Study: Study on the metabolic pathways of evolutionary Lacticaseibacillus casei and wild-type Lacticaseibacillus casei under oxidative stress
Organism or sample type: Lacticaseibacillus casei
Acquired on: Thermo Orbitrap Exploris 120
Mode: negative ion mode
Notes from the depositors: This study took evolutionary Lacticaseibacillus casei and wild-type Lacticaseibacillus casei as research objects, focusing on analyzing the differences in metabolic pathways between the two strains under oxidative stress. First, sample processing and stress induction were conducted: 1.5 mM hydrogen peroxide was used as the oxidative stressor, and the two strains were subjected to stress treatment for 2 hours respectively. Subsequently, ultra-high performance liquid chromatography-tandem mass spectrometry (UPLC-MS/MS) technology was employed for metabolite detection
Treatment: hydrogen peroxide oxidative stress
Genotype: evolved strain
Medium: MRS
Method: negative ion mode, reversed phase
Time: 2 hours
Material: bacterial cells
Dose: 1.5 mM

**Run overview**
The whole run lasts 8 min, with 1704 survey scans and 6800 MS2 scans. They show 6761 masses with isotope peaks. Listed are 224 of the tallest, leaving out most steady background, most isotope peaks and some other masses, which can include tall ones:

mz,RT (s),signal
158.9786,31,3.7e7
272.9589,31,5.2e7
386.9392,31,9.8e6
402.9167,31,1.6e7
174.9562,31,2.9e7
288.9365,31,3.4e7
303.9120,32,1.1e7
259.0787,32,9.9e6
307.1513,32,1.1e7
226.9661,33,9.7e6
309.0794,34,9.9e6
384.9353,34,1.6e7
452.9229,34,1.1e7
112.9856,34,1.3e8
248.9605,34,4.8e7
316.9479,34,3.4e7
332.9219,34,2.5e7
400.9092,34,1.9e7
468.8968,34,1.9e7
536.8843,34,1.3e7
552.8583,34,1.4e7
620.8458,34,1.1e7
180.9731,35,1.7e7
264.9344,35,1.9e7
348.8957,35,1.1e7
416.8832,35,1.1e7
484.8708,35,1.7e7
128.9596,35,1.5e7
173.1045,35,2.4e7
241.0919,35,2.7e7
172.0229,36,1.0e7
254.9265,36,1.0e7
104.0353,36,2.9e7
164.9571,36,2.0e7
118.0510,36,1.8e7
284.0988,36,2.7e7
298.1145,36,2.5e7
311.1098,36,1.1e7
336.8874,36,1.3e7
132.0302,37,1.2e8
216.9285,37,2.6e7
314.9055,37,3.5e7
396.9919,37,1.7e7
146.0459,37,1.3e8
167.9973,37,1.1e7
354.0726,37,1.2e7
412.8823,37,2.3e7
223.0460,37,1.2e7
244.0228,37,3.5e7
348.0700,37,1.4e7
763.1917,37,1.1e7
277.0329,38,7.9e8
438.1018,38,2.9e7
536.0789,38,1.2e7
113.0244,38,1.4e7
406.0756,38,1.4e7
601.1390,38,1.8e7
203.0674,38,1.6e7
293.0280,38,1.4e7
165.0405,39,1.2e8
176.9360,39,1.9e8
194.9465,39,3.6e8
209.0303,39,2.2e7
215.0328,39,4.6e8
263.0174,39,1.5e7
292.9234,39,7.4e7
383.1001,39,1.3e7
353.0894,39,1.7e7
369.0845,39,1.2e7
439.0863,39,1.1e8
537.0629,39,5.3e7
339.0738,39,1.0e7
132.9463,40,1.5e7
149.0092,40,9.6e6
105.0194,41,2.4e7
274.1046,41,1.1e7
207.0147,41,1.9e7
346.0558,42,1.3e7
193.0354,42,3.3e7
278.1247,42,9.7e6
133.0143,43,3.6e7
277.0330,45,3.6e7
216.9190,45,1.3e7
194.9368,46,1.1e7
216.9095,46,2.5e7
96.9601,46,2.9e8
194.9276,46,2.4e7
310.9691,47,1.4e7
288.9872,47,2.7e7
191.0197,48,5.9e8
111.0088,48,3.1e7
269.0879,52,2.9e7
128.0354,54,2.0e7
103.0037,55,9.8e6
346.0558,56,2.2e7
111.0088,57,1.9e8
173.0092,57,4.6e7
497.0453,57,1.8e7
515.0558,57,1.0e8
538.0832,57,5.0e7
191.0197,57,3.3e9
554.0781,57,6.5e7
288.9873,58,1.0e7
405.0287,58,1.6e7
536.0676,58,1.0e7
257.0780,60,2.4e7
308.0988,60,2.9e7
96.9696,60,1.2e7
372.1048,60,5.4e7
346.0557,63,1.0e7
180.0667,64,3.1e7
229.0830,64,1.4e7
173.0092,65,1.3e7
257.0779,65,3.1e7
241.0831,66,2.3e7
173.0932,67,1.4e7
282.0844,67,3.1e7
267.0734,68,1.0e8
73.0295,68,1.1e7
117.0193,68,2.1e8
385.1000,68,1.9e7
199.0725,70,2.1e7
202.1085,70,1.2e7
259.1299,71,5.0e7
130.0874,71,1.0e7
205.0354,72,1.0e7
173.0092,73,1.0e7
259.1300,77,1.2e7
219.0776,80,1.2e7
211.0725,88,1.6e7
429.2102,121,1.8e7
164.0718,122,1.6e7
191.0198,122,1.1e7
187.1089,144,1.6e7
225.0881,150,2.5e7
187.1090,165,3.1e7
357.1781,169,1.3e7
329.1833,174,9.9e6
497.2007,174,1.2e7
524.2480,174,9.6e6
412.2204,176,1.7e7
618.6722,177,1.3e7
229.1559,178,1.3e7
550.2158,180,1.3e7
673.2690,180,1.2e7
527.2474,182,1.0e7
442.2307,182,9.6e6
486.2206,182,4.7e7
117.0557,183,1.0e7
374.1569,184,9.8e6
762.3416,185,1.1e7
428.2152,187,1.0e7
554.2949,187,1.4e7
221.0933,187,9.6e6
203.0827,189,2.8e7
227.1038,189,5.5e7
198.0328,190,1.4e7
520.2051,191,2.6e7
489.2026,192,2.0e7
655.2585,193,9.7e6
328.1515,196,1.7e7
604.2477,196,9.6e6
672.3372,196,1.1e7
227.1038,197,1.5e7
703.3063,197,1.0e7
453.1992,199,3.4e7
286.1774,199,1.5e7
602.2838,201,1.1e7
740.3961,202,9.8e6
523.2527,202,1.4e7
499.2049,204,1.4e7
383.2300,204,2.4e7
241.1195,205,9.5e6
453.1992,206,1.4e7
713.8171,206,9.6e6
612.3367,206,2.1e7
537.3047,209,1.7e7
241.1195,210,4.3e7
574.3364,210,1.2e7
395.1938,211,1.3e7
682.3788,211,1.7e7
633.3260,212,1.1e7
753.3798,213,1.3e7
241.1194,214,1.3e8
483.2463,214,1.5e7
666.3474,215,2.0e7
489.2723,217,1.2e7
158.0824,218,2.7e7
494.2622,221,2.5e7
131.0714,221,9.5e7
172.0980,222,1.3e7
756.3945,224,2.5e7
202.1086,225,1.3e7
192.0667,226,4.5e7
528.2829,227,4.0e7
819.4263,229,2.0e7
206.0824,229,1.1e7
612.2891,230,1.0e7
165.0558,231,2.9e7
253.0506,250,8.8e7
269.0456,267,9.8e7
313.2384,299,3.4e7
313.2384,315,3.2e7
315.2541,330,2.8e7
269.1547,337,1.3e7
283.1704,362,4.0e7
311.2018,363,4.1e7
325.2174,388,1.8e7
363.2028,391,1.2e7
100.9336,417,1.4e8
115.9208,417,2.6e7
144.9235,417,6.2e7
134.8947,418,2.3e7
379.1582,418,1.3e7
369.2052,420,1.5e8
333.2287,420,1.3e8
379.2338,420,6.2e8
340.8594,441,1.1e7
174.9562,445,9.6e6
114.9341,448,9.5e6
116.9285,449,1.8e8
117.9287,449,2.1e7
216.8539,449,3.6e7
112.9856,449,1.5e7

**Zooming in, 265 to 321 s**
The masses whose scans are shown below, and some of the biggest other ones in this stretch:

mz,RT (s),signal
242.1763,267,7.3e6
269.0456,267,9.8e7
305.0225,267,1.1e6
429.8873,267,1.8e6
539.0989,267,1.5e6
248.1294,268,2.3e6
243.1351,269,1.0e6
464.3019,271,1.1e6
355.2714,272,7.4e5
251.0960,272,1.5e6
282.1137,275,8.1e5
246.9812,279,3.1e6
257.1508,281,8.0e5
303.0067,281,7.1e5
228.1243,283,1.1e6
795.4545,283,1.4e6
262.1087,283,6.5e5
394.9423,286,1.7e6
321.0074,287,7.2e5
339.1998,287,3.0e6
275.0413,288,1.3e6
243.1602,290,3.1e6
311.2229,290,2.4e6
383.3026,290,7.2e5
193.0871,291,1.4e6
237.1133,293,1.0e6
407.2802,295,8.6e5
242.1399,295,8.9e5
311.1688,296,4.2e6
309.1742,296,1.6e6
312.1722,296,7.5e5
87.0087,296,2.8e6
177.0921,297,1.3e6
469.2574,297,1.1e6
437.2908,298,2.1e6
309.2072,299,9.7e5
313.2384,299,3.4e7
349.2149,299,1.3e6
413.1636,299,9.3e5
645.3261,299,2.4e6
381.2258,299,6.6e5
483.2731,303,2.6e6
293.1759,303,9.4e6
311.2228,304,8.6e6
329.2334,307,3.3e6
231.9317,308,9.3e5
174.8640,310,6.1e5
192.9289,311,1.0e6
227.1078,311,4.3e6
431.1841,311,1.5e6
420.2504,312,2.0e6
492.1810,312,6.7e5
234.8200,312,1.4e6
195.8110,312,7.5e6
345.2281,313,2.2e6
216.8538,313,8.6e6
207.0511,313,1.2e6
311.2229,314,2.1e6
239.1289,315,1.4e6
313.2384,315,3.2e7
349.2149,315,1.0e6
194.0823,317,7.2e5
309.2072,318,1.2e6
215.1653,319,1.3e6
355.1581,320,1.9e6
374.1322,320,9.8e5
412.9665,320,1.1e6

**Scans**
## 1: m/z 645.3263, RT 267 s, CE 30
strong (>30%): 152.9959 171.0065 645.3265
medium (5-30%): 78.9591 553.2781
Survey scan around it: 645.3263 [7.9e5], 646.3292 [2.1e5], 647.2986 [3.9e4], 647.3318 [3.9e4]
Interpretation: Level 4: C28H55O14P | [M-H]-.
Peaks: 78.9591: O3P-; 152.9959: C3H6O5P-; 171.0065: C3H8O6P-; 553.2781: C25H46O11P-; 645.3265: precursor

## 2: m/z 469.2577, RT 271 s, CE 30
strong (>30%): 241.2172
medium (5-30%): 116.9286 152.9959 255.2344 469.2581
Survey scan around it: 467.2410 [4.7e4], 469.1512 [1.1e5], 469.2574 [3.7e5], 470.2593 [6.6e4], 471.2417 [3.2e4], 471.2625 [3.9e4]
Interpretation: lysophosphatidylglycerol; LPG 15:0; C21H43O9P; [M-H]-. Branching and the place of the chain on the backbone are not determined.
Peaks: 152.9959: C3H6O5P-; 241.2172: C15H29O2-; 469.2581: precursor

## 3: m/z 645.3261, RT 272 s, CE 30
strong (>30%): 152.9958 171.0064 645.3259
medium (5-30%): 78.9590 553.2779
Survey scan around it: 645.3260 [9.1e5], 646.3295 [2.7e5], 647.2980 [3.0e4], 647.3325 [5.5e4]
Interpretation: Level 4: C28H54O14P-.
Peaks: 78.9590: O3P-; 152.9958: C3H6O5P-; 171.0064: C3H8O6P-; 553.2779: C25H46O11P-; 645.3259: precursor

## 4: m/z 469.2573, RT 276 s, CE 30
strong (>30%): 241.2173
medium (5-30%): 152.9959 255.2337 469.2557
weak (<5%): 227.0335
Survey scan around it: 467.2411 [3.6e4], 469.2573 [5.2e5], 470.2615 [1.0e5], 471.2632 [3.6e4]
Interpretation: lysophosphatidylglycerol; LPG 15:0; C21H43O9P; [M-H]-. Branching and the place of the chain on the backbone are not determined.
Peaks: 152.9959: C3H6O5P-; 241.2173: C15H29O2-; 469.2557: precursor

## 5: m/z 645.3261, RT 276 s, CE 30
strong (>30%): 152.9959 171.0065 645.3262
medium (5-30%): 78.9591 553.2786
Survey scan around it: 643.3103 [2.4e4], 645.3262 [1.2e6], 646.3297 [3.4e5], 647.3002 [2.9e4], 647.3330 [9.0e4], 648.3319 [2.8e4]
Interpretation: Ion C28H54O14P-; neutral C28H55O14P, RDBE 2; structure open.
Peaks: 78.9591: O3P-; 152.9959: C3H6O5P-; 171.0065: C3H8O6P-; 553.2786: C25H46O11P-; 645.3262: precursor

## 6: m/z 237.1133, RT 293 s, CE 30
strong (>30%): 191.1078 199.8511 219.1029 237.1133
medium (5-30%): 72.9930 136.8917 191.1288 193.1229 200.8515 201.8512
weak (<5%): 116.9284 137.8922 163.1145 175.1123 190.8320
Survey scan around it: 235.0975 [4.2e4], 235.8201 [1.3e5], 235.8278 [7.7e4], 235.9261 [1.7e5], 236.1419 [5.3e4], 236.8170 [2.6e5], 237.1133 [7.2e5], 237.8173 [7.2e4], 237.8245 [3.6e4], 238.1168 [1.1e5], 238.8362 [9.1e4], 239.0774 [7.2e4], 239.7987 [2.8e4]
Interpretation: Ion formula C13H17O4-; adduct and structure open. Estimated probability 1.00.
Peaks: 72.9930: C2HO3-; 175.1123: C12H15O-; 191.1078: C12H15O2-; 193.1229: C12H17O2-; 219.1029: C13H15O3-; 237.1133: precursor

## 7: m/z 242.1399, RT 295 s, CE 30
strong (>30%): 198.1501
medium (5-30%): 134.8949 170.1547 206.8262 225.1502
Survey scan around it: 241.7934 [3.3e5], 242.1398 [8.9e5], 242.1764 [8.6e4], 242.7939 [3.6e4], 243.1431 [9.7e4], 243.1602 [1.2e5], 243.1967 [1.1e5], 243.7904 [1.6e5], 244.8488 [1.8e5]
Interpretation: Likely formula C12H21NO4 ([M-H]-, ion C12H20NO4-). Estimated probability 0.96. Class: Carboxylic acids and derivatives.
Peaks: 170.1547: C10H20NO-; 198.1501: C11H20NO2-

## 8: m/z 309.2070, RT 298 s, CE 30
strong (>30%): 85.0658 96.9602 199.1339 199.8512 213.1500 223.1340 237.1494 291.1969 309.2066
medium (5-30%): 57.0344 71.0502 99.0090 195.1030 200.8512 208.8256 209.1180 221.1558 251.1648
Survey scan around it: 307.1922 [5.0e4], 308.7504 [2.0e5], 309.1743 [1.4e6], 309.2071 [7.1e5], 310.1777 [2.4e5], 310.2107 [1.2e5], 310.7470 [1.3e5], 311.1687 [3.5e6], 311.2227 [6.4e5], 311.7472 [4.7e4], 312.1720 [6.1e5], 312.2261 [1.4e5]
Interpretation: Likely formula C18H30O4 ([M-H]-, ion C18H29O4-). Estimated probability 0.96.
Peaks: 57.0344: C3H5O-; 71.0502: C4H7O-; 85.0658: C5H9O-; 99.0090: C4H3O3-; 195.1030: C11H15O3-; 199.1339: C11H19O3-; 209.1180: C12H17O3-; 213.1500: C12H21O3-; 223.1340: C13H19O3-; 237.1494: C14H21O3-; 251.1648: C15H23O3-; 291.1969: C18H27O3-; 309.2066: precursor

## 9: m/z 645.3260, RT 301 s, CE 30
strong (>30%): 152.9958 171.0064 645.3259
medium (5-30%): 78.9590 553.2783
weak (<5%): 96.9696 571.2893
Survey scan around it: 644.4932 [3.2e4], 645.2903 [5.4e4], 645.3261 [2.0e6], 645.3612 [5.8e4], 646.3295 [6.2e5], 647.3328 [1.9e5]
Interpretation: Formula only (level 4): C28H55O14P, [M-H]-.
Peaks: 78.9590: O3P-; 152.9958: C3H6O5P-; 171.0064: C3H8O6P-; 553.2783: C25H46O11P-; 645.3259: precursor

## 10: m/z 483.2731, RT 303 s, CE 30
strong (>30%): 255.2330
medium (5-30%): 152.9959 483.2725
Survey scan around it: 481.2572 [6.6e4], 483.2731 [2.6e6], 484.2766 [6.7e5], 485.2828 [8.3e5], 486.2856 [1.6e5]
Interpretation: lysophosphatidylglycerol; LPG 16:0; C22H45O9P; [M-H]-. The spectrum gives chain length, not branching or attachment site.
Peaks: 152.9959: C3H6O5P-; 255.2330: C16H31O2-; 483.2725: precursor

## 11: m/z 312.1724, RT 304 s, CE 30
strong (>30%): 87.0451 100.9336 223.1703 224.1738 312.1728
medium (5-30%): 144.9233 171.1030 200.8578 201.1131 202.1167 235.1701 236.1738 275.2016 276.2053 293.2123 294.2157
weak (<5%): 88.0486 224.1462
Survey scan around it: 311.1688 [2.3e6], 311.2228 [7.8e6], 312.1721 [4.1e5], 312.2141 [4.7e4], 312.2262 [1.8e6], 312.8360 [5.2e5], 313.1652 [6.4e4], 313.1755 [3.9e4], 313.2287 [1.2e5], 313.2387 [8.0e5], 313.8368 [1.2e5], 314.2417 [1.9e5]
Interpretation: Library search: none. No confident formula. Fragments with one fitting formula: 87.0451 C4H7O2-. The spectrum may be mixed.

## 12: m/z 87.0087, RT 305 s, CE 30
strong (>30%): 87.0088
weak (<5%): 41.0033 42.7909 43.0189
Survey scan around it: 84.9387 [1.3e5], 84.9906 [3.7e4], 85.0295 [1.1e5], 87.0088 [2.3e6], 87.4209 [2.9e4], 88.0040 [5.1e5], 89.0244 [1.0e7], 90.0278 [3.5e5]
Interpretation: Ion formula C3H3O3-; adduct and structure open. Estimated probability 1.00.
Peaks: 41.0033: C2HO-; 43.0189: C2H3O-; 87.0088: precursor

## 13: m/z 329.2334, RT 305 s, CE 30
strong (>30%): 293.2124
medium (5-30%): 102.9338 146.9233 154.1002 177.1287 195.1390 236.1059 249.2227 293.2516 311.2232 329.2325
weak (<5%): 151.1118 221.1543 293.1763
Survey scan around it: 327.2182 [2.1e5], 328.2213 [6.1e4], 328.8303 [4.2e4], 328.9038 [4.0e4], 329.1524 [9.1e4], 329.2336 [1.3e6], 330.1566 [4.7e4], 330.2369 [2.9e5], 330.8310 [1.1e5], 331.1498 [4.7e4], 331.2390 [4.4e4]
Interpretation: Likely formula C18H34O5 ([M-H]-, ion C18H33O5-). Estimated probability 0.98. Class: Fatty Acyls.
Peaks: 177.1287: C12H17O-; 195.1390: C12H19O2-; 249.2227: C17H29O-; 293.2124: C18H29O3-; 311.2232: C18H31O4-; 329.2325: precursor

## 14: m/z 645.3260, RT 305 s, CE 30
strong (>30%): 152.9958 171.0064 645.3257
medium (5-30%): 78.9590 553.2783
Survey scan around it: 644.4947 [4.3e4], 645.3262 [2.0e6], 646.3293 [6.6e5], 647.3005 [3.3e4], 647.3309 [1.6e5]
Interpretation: C28H54O14P- fits the precursor's mass; [M-H]- of C28H55O14P. Structure not assigned.
Peaks: 78.9590: O3P-; 152.9958: C3H6O5P-; 171.0064: C3H8O6P-; 553.2783: C25H46O11P-; 645.3257: precursor

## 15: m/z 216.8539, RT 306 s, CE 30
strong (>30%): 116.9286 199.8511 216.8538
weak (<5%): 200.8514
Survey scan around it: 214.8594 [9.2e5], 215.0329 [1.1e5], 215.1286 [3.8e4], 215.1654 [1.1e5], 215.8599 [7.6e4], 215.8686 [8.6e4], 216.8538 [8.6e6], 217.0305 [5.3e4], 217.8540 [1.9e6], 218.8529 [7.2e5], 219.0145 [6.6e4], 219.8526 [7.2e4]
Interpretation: Reads as inorganic or metal-containing ion. Estimated probability 0.80.

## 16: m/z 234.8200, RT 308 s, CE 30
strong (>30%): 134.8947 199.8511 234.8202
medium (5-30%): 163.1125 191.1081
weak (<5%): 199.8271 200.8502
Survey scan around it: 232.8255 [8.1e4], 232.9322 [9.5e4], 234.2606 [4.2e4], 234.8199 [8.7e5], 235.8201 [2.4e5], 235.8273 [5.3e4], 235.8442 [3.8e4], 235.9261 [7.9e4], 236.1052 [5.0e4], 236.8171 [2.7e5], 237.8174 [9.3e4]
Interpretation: Reads as inorganic or metal-containing ion. Estimated probability 0.80.

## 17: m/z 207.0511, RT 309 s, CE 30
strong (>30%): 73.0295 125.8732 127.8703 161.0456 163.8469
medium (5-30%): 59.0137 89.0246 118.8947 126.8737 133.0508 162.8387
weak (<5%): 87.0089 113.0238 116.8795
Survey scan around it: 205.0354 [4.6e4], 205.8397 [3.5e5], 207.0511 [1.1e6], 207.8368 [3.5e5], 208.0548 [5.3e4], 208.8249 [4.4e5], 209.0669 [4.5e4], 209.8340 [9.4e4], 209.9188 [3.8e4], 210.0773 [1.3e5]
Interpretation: Ion formula C7H11O7-; adduct and structure open. Some main peaks are unassigned, so the spectrum may be mixed.

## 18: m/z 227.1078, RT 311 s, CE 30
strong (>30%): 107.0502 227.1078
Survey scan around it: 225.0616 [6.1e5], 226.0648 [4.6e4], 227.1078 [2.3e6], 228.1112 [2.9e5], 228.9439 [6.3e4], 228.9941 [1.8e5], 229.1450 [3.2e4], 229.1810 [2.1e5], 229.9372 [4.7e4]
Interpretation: Likely formula C15H16O2 ([M-H]-, ion C15H15O2-). Estimated probability 0.99. Class: Benzene and substituted derivatives.
Structure candidates for C15H16O2 [M-H]-, most likely first: 2-[(2-hydroxy-5-methylphenyl)methyl]-4-methylphenol, Cc1ccc(O)c(Cc2cc(C)ccc2O)c1 (15%); 4-[(4-hydroxy-3-methylphenyl)methyl]-2-methylphenol, Cc1cc(Cc2ccc(O)c(C)c2)ccc1O (4%); something else (81%)
Peaks: 107.0502: C7H7O-; 227.1078: precursor

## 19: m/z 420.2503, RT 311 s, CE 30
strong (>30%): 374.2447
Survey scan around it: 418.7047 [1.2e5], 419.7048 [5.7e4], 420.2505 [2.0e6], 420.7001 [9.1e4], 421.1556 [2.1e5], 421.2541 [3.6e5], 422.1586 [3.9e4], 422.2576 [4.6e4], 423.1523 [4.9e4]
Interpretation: Ion formula C22H34N3O5-; adduct and structure open. Estimated probability 0.98. Class: Benzene and substituted derivatives.
Peaks: 374.2447: C21H32N3O3-

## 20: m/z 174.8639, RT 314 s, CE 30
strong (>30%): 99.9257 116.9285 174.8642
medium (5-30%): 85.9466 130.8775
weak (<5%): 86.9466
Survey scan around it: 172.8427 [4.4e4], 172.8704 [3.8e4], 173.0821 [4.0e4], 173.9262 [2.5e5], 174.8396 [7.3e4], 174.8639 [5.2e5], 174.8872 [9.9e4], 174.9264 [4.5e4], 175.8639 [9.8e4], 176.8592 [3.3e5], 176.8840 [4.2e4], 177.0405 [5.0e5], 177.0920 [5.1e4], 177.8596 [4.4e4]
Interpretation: Reads as inorganic or metal-containing ion. Estimated probability 0.80.

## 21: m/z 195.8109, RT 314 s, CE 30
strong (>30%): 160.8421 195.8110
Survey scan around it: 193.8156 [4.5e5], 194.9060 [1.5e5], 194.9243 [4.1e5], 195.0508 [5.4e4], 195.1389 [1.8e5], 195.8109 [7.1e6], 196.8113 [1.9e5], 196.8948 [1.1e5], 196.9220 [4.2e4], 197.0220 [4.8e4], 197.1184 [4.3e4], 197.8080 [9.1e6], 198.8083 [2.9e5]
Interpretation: Reads as inorganic or metal-containing ion. Estimated probability 0.80.

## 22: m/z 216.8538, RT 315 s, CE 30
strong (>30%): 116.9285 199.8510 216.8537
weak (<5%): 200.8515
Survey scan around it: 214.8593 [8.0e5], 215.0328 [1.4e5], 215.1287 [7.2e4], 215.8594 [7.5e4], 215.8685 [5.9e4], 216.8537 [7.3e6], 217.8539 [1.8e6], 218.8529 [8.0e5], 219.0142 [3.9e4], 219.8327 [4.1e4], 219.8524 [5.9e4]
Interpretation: Reads as inorganic or metal-containing ion. Estimated probability 0.80.

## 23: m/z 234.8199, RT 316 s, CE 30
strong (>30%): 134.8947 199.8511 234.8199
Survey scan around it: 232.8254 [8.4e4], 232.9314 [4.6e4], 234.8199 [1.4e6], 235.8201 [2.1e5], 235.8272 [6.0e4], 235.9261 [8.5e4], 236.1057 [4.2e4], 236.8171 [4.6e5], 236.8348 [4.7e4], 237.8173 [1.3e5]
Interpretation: Reads as inorganic or metal-containing ion. Estimated probability 0.80.

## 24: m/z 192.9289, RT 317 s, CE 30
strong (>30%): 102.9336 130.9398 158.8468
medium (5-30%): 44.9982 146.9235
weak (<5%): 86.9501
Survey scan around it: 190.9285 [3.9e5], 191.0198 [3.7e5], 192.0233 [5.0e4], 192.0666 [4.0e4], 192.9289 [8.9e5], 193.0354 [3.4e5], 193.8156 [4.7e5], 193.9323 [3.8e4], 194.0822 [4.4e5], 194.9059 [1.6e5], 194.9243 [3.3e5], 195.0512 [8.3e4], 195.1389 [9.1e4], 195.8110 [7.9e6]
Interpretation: Reads as inorganic or metal-containing ion. Estimated probability 0.80.

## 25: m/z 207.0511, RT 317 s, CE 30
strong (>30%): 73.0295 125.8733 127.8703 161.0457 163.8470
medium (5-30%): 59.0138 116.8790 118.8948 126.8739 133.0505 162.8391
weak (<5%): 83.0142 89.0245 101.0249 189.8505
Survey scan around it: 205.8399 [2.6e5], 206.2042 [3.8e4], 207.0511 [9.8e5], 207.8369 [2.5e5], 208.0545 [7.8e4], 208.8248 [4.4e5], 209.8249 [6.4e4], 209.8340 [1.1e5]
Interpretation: Ion formula C7H11O7-; adduct and structure open. Some main peaks are unassigned, so the spectrum may be mixed.

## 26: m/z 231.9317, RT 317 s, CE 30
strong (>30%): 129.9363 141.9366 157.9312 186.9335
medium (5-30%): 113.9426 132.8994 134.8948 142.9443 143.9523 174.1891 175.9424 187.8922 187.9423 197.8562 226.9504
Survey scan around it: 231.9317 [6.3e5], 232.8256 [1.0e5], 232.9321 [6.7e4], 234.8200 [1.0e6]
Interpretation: Reads as inorganic or metal-containing ion. Estimated probability 0.80.

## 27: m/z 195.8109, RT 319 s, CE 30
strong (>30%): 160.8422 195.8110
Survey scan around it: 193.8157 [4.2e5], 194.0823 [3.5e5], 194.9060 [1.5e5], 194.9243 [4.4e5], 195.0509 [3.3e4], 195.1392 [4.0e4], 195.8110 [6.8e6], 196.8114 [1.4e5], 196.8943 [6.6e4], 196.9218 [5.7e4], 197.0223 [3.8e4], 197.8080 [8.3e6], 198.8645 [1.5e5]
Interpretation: Reads as inorganic or metal-containing ion. Estimated probability 0.80.

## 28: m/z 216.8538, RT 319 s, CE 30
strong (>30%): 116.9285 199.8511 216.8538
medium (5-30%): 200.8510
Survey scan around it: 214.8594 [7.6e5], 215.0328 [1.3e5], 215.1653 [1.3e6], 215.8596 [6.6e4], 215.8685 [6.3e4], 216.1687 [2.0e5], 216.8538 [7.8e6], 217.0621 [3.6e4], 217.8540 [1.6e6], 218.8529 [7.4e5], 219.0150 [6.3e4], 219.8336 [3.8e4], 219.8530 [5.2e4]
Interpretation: Reads as inorganic or metal-containing ion. Estimated probability 0.80.

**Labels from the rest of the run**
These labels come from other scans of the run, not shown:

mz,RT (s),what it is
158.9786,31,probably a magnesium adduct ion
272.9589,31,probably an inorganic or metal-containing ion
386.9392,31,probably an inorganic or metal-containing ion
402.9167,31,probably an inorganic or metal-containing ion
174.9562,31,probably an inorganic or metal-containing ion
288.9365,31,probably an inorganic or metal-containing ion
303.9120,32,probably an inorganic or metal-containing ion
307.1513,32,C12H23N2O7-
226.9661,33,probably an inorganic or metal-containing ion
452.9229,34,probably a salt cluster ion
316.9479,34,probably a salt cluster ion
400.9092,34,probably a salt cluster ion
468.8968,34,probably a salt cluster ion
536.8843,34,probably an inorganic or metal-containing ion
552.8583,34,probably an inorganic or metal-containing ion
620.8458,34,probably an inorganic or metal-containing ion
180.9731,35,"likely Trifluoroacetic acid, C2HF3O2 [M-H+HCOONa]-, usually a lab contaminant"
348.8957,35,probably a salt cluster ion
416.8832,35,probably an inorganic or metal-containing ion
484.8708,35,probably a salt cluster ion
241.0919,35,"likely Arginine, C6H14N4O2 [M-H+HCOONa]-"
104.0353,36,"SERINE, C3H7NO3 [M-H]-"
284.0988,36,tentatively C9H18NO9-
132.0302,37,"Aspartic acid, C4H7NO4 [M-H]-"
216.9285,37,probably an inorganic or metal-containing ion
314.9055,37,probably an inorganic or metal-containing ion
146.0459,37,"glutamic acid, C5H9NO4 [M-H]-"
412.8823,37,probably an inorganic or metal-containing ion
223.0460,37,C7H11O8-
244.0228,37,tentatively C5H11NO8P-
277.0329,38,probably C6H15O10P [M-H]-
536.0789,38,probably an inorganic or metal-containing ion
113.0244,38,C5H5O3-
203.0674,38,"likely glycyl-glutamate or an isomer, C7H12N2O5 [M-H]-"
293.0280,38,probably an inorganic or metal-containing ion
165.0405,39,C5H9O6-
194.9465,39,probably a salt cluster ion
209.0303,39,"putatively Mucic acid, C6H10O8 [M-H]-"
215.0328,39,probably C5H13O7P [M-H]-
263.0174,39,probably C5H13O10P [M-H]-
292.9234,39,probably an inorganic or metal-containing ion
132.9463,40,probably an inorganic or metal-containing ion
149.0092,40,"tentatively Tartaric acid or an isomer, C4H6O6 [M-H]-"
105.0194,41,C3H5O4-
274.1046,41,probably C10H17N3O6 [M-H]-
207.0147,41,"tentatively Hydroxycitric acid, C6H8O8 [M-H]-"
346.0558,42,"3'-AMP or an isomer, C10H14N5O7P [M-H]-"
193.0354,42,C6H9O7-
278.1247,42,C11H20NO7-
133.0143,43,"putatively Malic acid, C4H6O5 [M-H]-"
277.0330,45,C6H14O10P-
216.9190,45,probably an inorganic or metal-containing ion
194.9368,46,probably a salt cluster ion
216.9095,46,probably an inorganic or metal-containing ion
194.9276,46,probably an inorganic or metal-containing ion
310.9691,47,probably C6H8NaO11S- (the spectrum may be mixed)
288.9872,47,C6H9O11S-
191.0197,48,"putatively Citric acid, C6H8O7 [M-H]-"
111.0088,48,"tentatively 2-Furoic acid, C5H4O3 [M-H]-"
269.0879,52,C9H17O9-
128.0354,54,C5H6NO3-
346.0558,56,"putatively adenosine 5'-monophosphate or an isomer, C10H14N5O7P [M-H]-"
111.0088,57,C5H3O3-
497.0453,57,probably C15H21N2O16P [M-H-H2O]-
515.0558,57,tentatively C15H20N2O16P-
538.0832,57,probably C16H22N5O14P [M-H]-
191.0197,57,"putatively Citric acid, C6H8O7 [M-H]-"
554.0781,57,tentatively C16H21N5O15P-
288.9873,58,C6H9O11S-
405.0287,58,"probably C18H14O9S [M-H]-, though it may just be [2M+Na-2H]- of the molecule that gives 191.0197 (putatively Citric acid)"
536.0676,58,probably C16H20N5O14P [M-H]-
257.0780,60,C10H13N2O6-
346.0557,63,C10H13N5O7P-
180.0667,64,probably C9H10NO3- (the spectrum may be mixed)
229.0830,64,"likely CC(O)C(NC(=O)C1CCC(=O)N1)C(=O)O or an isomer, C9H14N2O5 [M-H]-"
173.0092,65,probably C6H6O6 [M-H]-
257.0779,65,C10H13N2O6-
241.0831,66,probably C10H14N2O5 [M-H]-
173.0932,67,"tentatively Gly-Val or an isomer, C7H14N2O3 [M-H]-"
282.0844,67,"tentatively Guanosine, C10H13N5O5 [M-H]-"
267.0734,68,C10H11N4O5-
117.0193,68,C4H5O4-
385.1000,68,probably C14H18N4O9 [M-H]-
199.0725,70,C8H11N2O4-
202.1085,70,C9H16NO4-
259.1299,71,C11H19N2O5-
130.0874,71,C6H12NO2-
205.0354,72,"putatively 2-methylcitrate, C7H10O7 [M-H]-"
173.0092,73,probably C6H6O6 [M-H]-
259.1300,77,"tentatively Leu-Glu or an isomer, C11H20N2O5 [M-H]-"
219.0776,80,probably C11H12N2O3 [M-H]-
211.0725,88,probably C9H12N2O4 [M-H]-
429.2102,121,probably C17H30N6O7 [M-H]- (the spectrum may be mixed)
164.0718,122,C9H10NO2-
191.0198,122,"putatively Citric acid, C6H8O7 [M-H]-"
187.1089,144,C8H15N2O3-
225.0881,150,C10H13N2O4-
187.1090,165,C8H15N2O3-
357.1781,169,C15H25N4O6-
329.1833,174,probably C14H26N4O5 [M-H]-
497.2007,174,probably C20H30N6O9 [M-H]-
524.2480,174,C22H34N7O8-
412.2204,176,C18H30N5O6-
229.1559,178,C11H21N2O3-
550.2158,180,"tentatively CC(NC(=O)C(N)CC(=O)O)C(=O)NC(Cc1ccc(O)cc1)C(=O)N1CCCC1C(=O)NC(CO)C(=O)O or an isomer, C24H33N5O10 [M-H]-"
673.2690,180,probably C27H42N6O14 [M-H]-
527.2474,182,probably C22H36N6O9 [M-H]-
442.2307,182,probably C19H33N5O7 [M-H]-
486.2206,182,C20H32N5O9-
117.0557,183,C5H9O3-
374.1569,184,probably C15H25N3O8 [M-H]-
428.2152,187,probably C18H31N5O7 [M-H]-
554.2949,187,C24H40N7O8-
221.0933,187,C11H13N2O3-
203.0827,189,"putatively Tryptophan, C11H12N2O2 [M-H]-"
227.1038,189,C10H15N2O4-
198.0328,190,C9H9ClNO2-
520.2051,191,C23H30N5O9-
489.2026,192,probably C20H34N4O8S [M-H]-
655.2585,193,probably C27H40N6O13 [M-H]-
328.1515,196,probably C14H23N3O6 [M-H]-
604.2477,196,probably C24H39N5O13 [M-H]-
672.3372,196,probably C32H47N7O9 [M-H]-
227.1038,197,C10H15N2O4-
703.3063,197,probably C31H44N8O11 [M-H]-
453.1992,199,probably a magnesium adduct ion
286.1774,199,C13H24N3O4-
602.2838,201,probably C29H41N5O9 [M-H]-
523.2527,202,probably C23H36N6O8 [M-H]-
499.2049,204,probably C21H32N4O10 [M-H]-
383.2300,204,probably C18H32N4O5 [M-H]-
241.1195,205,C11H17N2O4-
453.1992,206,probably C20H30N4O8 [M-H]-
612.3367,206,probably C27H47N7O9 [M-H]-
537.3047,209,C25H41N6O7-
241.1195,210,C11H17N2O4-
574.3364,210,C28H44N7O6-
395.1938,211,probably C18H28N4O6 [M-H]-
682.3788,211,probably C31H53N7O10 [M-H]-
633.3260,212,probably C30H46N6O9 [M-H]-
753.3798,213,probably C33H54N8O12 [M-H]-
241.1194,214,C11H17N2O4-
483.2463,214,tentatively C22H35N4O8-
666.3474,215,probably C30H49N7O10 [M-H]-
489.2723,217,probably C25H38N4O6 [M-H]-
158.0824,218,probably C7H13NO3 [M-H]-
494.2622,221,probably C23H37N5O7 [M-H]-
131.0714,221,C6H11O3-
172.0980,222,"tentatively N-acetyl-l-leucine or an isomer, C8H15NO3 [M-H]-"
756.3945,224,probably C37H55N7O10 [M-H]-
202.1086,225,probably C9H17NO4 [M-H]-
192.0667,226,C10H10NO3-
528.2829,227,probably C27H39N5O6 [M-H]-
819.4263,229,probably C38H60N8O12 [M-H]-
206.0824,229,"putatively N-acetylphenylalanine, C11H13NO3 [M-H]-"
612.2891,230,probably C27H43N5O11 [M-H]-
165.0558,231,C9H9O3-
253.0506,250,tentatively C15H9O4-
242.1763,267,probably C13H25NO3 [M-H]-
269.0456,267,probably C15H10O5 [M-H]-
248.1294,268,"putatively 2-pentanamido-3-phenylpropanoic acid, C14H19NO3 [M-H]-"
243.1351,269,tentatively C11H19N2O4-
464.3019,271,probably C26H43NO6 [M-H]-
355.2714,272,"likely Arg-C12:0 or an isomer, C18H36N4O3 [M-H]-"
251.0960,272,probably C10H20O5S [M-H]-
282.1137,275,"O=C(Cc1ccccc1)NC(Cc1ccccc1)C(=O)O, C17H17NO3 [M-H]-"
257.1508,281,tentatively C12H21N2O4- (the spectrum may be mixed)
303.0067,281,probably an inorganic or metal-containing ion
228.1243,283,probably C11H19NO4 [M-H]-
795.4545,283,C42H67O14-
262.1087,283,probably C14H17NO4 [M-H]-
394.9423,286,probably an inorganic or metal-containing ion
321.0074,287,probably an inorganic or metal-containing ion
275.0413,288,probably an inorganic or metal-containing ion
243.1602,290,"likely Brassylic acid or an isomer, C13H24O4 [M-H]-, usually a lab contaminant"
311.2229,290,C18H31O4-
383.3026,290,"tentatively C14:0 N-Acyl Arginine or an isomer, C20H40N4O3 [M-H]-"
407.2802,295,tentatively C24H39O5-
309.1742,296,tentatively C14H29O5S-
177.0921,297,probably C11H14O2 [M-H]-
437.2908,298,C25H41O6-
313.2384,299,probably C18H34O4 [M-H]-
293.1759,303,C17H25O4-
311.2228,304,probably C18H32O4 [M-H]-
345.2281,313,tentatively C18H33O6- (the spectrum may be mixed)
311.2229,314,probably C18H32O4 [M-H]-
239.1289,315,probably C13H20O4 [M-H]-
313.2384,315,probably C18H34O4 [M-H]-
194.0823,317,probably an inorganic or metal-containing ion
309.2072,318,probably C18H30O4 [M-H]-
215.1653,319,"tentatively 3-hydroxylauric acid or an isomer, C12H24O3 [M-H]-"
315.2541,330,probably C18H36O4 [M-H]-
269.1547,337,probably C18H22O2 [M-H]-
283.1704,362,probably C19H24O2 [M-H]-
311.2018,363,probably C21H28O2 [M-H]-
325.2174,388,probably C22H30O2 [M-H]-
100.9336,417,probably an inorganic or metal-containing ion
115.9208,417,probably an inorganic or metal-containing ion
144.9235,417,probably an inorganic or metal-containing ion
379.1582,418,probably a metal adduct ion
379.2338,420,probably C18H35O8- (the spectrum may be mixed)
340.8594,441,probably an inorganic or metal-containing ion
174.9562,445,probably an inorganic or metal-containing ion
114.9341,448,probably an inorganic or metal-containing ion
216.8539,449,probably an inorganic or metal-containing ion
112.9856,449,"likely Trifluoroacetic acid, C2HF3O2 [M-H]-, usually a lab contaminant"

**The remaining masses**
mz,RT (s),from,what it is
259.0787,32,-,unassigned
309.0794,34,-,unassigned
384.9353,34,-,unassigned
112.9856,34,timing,"probably [M-H]- of the molecule that gives 180.9731 (likely Trifluoroacetic acid), usually a lab contaminant"
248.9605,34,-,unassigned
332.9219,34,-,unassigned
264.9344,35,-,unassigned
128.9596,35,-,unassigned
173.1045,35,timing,probably [M-H]- of the molecule that gives 241.0919 (likely Arginine)
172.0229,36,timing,probably [M-H+HCOONa]- of the molecule that gives 104.0353 (SERINE)
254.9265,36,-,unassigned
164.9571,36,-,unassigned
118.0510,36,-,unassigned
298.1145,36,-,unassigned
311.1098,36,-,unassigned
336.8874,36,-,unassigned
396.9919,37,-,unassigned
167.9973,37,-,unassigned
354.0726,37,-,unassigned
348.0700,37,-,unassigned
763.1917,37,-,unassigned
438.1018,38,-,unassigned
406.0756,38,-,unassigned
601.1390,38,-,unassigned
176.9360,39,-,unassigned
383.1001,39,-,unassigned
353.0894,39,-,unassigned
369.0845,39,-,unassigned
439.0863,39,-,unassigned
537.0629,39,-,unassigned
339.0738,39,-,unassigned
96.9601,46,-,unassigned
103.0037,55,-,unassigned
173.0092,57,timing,probably [M-H-H2O]- of the molecule that gives 191.0197 (putatively Citric acid)
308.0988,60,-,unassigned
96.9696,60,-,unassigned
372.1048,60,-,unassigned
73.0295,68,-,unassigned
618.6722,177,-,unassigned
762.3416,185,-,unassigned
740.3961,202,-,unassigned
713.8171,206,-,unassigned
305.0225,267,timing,probably [M+Cl]- of the molecule that gives 269.0456 (C15H10O5)
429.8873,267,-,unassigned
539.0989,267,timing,probably [2M-H]- of the molecule that gives 269.0456 (C15H10O5)
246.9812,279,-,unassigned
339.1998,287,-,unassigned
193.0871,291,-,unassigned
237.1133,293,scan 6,C13H17O4-
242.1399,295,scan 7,probably C12H21NO4 [M-H]-
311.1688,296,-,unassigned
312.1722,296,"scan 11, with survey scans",probably an isotope peak of 311.1688
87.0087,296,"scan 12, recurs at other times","C3H3O3- (perhaps background, or a peak's tail)"
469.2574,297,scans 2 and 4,"LPG 15:0, C21H43O9P [M-H]-"
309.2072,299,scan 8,probably C18H30O4 [M-H]-
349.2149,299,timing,probably [M+Cl]- of the molecule that gives 313.2384 (C18H34O4)
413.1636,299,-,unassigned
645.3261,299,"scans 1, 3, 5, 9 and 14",probably C28H55O14P [M-H]-
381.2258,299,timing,probably [M-H+HCOONa]- of the molecule that gives 313.2384 (C18H34O4)
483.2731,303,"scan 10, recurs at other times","LPG 16:0, C22H45O9P [M-H]- (perhaps background, or a peak's tail)"
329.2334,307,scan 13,probably C18H34O5 [M-H]-
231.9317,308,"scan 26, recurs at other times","probably an inorganic or metal-containing ion (perhaps background, or a peak's tail)"
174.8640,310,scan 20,probably an inorganic or metal-containing ion
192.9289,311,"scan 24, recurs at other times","probably an inorganic or metal-containing ion (perhaps background, or a peak's tail)"
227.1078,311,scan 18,probably C15H16O2 [M-H]-
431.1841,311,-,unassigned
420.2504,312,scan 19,C22H34N3O5-
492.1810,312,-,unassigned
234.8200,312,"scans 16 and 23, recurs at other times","probably an inorganic or metal-containing ion (perhaps background, or a peak's tail)"
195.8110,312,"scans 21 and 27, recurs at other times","probably an inorganic or metal-containing ion (perhaps background, or a peak's tail)"
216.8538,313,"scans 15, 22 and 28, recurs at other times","probably an inorganic or metal-containing ion (perhaps background, or a peak's tail)"
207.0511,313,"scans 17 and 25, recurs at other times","probably C7H11O7- (the spectrum may be mixed) (perhaps background, or a peak's tail)"
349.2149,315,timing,probably [M+Cl]- of the molecule that gives 313.2384 (C18H34O4)
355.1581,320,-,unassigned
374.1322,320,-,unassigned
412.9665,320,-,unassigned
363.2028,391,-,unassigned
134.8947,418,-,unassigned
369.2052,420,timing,probably [M+Cl]- of the molecule that gives 379.2338 (C17H34O6)
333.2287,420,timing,probably [M-H]- of the molecule that gives 379.2338 (C17H34O6)
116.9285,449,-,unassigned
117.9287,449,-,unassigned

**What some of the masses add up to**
- At 35 s, 2 masses probably come from one molecule, likely Trifluoroacetic acid (C2HF3O2), usually a lab contaminant: 180.9731 [M-H+HCOONa]- and 112.9856 [M-H]-.
- At 35 s, 2 masses probably come from one molecule, likely Arginine (C6H14N4O2): 241.0919 [M-H+HCOONa]- and 173.1045 [M-H]-.
- At 36 s, 2 masses probably come from one molecule, SERINE (C3H7NO3): 104.0353 [M-H]- and 172.0229 [M-H+HCOONa]-.
- At 57 s, 2 masses probably come from one molecule, putatively Citric acid (C6H8O7): 191.0197 [M-H]- and 173.0092 [M-H-H2O]-.
- At 267 s, 3 masses probably come from one molecule, C15H10O5: 269.0456 [M-H]-, 305.0225 [M+Cl]- and 539.0989 [2M-H]-.
- At 299 s, 3 masses probably come from one molecule, C18H34O4: 313.2384 [M-H]-, 349.2149 [M+Cl]- and 381.2258 [M-H+HCOONa]-.
- At 315 s, 2 masses probably come from one molecule, C18H34O4: 313.2384 [M-H]- and 349.2149 [M+Cl]-.
- At 420 s, 3 masses probably come from one molecule, C17H34O6: 379.2338 [M+HCOO]-, 333.2287 [M-H]- and 369.2052 [M+Cl]-.